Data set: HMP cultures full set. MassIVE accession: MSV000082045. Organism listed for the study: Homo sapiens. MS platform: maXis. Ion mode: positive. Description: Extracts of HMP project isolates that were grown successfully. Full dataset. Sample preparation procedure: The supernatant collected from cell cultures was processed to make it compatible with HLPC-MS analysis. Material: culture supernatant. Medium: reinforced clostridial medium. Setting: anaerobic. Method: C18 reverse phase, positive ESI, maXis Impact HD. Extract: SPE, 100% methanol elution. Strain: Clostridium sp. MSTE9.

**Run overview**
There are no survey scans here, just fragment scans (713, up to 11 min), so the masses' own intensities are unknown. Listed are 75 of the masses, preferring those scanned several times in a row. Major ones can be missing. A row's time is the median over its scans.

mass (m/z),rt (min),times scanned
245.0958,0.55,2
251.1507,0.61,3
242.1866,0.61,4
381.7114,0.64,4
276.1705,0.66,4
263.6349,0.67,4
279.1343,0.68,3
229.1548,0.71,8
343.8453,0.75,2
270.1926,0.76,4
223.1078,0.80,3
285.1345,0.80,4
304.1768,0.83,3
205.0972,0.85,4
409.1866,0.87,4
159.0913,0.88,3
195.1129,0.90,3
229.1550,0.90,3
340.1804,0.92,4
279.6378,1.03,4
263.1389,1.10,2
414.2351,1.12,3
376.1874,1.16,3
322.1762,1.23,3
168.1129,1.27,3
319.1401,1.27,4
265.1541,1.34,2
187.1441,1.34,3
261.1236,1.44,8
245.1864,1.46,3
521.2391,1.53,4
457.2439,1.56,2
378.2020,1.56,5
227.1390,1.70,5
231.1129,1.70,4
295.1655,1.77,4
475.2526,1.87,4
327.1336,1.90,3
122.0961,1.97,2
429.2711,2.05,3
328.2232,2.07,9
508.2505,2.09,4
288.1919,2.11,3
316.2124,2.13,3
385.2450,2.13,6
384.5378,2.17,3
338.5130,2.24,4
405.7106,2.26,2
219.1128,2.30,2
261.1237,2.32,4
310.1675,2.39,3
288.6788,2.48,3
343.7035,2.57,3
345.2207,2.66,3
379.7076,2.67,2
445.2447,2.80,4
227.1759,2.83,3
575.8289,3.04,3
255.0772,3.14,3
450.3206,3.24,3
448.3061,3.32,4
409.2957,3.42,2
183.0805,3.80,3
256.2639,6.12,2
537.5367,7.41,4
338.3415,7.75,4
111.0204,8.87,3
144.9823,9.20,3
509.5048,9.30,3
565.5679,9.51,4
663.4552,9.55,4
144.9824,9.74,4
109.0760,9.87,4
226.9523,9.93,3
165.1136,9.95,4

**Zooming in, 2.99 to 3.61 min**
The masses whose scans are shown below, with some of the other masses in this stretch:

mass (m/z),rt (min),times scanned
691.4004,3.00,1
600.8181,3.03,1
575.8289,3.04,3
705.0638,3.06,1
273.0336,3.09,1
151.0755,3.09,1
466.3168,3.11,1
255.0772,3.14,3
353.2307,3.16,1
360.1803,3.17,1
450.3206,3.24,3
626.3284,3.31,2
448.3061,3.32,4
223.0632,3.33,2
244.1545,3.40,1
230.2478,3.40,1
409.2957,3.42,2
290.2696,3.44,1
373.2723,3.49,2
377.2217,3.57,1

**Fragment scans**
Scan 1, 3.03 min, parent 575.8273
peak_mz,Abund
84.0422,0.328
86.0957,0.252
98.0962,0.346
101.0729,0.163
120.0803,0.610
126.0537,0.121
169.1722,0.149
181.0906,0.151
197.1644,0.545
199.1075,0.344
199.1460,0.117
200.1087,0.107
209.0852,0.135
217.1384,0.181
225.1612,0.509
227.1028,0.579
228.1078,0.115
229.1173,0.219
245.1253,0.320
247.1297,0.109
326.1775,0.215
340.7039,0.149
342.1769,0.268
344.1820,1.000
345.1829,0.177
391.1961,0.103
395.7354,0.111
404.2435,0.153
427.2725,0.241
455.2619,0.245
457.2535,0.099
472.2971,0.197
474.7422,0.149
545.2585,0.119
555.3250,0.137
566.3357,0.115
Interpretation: Low-mass fragments fit 98.0962 C6H12N+, 86.0957 C5H12N+. Possible markers: 86.0957 (leucine or isoleucine immonium).

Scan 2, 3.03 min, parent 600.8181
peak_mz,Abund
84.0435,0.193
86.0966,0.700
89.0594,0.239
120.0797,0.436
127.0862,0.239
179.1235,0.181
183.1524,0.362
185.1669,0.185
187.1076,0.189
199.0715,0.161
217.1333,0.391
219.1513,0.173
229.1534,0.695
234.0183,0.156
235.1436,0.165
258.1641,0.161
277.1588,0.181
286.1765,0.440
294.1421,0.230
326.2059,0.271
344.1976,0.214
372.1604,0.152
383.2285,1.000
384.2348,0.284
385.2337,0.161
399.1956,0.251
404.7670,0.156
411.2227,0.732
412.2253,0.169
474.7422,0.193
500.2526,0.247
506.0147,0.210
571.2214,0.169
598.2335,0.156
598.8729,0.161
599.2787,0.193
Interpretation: Low-mass fragments fit 89.0594 C4H9O2+, 86.0966 C5H12N+. Possible markers: 89.0594 (polyethylene glycol unit), 86.0966 (leucine or isoleucine immonium).

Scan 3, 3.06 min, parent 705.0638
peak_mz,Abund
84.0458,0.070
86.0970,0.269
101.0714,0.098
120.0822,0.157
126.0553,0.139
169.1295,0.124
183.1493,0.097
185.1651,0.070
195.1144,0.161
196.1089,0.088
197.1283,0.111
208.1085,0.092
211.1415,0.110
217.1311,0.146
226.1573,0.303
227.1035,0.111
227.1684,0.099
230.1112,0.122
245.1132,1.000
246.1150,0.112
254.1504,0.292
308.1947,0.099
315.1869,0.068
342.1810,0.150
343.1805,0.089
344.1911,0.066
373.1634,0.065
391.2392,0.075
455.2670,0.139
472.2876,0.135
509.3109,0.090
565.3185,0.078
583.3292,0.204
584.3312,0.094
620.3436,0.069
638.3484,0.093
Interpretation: Low-mass fragments fit 126.0553 C6H8NO2+, 101.0714 C4H9N2O+, 86.0970 C5H12N+. Possible markers: 86.0970 (leucine or isoleucine immonium).

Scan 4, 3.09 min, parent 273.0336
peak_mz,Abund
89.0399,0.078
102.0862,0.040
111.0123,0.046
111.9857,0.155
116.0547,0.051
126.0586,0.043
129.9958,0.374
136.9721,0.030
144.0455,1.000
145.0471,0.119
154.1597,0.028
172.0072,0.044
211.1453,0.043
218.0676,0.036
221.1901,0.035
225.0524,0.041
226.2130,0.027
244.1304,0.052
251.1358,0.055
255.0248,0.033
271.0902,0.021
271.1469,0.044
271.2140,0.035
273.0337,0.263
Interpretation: The ion is C13H9N2O3S+. This scan alone may not settle the call.

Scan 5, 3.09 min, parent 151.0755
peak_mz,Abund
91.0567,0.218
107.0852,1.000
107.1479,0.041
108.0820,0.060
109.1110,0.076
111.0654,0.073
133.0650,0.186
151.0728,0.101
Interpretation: Likely formula C9H10O2 ([M+H]+, ion C9H11O2+). This scan alone may not settle the call. Estimated probability 0.93.
Possible structures for C9H10O2 [M+H]+ (probability): 3,4-Dimethylbenzoic acid, Cc1ccc(C(=O)O)cc1C: 9%; 3,5-dimethylbenzoic acid, Cc1cc(C)cc(C(=O)O)c1: 6%; something else: 85%
Fragment ions: 133.0650 = C9H9O+ loss of H2O; 107.0852 = C8H11+ loss of CO2

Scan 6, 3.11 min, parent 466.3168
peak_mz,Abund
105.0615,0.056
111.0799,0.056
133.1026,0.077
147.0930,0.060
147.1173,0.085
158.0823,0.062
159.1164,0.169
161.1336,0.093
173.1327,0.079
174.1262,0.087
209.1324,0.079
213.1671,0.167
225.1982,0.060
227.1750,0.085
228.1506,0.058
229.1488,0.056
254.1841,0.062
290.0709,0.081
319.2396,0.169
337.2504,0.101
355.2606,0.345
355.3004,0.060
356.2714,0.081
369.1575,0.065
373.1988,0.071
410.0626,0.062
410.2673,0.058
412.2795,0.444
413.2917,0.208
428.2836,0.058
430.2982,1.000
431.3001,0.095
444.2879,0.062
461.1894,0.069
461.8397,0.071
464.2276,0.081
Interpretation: The ion is C26H44NO6+. Estimated probability 0.99.
Fragment ions: 412.2795 = C23H40O6+•; 355.3004 = C25H39O+; 355.2606 = C24H35O2+; 337.2504 = C24H33O+; 319.2396 = C24H31+; 209.1324 = C16H17+; 174.1262 = C12H16N+; 173.1327 = C13H17+; 159.1164 = C12H15+; 147.1173 = C11H15+; 111.0799 = C7H11O+

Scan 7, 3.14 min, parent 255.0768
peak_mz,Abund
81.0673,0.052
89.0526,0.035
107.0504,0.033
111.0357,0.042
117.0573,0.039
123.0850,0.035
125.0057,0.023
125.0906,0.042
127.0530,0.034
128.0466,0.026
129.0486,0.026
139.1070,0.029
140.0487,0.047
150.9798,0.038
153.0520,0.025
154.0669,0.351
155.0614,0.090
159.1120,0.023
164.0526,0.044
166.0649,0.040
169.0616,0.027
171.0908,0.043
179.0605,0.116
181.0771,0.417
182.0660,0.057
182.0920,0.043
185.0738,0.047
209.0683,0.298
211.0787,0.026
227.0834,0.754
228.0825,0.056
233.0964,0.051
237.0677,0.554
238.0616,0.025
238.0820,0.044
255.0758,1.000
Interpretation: The ion is C14H11N2O3+. This scan alone may not settle the call.

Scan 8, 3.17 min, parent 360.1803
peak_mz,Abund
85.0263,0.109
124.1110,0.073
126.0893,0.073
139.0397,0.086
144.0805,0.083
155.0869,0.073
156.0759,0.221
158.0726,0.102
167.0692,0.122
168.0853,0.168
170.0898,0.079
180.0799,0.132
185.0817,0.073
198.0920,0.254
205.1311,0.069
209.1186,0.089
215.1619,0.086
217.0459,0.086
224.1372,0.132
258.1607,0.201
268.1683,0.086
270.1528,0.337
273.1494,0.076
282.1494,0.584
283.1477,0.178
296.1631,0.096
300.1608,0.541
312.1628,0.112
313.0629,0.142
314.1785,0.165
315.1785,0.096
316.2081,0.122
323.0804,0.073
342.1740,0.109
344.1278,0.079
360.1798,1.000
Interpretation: Likely formula C20H25NO5 ([M+H]+, ion C20H26NO5+). Estimated probability 0.71.
Fragment ions: 360.1798 = C20H26NO5+ precursor; 300.1608 = C18H22NO3+ loss of C2H4O2; 296.1631 = C19H22NO2+ loss of CH2O2 + H2O; 282.1494 = C18H20NO2+ loss of C2H6O3; 273.1494 = C17H21O3+ loss of C3H5NO2; 268.1683 = C18H22NO+ loss of C2H4O4; 258.1607 = C17H22O2+•; 209.1186 = C15H15N+•; 198.0920 = C13H12NO+; 185.0817 = C9H13O4+; 180.0799 = C13H10N+; 168.0853 = C5H14NO5+; 167.0692 = C9H11O3+; 158.0726 = C11H10O+•; 144.0805 = C10H10N+; 139.0397 = C7H7O3+; 124.1110 = C8H14N+

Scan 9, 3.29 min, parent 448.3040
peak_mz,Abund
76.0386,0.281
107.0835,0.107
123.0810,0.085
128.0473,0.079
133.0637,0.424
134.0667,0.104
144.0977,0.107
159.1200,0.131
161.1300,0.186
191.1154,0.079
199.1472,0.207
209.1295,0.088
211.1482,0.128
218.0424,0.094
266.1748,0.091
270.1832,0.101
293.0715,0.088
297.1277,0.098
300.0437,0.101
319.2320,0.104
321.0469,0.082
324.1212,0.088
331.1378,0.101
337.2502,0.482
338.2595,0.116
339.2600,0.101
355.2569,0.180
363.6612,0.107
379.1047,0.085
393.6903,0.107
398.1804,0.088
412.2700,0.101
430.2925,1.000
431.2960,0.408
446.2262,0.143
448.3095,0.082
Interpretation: Best ion formula, uncertain: C26H42NO5+. Estimated probability 0.84.
Possible structures for C26H41NO5 [M+H]+ (probability): 7-oxo-glycolithocholate, CC(CCC(=O)NCC(=O)O)C1CCC2C3C(=O)CC4CC(O)CCC4(C)C3CCC12C: 15%; something else: 85%
Fragment ions: 448.3095 = C26H42NO5+ precursor; 430.2925 = C26H40NO4+ loss of H2O; 338.2595 = C24H34O+•; 337.2502 = C24H33O+; 270.1832 = C18H24NO+; 266.1748 = C15H24NO3+; 211.1482 = C16H19+; 199.1472 = C15H19+; 133.0637 = C9H9O+; 123.0810 = C8H11O+; 76.0386 = C2H6NO2+

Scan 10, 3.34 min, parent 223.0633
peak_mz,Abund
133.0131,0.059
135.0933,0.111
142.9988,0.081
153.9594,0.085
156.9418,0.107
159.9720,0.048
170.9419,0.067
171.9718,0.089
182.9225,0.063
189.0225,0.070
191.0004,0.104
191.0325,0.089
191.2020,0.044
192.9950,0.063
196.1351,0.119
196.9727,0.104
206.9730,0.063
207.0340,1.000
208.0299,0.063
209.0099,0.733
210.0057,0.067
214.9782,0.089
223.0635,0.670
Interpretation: Reads as siloxane background ion. Estimated probability 0.95.

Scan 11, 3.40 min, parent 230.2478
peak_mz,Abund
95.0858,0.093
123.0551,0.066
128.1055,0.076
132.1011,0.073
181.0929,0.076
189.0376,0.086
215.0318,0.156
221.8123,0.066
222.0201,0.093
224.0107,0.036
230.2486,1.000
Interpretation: Best ion formula, uncertain: C14H32NO+.

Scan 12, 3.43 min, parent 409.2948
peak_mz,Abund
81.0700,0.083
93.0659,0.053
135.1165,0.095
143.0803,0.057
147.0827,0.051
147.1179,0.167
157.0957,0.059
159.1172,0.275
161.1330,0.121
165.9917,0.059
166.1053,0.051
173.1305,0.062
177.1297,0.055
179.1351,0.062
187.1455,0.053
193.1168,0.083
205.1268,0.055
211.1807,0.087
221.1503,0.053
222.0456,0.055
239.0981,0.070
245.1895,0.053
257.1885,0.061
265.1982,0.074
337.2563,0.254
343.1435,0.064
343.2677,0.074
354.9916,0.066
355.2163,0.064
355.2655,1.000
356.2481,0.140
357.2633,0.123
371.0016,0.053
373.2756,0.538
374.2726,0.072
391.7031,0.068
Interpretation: The ion is C24H41O5+. This scan alone may not settle the call.

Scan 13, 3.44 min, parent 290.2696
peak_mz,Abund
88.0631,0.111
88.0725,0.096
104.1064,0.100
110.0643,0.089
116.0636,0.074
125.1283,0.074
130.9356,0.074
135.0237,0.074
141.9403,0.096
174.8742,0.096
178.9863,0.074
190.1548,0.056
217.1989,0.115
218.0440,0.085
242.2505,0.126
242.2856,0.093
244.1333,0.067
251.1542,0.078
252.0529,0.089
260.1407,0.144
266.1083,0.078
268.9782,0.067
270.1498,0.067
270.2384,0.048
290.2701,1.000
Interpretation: Best ion formula, uncertain: C16H36NO3+. This scan alone may not settle the call.

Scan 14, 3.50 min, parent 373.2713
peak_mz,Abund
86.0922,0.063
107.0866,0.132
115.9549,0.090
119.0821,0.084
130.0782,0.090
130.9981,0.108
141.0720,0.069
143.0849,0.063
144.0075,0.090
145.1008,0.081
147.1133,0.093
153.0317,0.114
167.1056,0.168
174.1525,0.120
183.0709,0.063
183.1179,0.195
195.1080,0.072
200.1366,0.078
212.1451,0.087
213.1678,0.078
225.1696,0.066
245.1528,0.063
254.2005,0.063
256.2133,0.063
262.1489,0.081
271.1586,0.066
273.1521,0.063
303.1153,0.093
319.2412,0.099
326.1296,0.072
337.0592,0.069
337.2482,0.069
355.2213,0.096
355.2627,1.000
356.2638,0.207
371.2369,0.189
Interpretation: Best ion formula, uncertain: C24H37O3+. Estimated probability 0.69.
Fragment ions: 355.2627 = C24H35O2+ loss of H2O; 319.2412 = C24H31+ loss of 3 H2O; 245.1528 = C16H21O2+; 167.1056 = C10H15O2+; 145.1008 = C11H13+; 143.0849 = C11H11+

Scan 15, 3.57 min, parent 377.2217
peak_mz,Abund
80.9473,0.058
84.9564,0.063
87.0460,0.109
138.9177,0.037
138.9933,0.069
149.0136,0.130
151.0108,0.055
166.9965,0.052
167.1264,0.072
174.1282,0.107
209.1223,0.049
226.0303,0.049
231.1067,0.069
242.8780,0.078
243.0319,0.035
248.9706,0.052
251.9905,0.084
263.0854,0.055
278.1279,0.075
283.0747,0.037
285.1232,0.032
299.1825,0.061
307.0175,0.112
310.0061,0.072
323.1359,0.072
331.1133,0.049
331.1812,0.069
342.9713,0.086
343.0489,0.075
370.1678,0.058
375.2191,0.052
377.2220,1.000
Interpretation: Best ion formula, uncertain: C22H30N2NaO2+. This ion alone may not settle the call.

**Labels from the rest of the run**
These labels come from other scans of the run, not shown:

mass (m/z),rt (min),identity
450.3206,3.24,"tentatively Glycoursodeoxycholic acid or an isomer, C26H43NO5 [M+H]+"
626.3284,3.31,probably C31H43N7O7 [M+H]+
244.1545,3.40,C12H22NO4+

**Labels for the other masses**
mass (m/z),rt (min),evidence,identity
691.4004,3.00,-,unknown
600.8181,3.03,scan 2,unknown
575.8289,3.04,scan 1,unknown
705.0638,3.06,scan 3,unknown
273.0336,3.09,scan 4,probably C13H9N2O3S+
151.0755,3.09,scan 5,probably C9H10O2 [M+H]+
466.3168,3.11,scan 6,C26H44NO6+
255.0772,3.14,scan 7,probably C14H11N2O3+
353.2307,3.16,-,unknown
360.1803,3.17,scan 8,probably C20H25NO5 [M+H]+
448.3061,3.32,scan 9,tentatively C26H42NO5+
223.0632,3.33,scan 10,probably a siloxane background ion
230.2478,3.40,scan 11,tentatively C14H32NO+
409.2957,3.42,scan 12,probably C24H41O5+
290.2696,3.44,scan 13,tentatively C16H36NO3+
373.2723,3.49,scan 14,tentatively C24H37O3+
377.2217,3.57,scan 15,tentatively C22H30N2NaO2+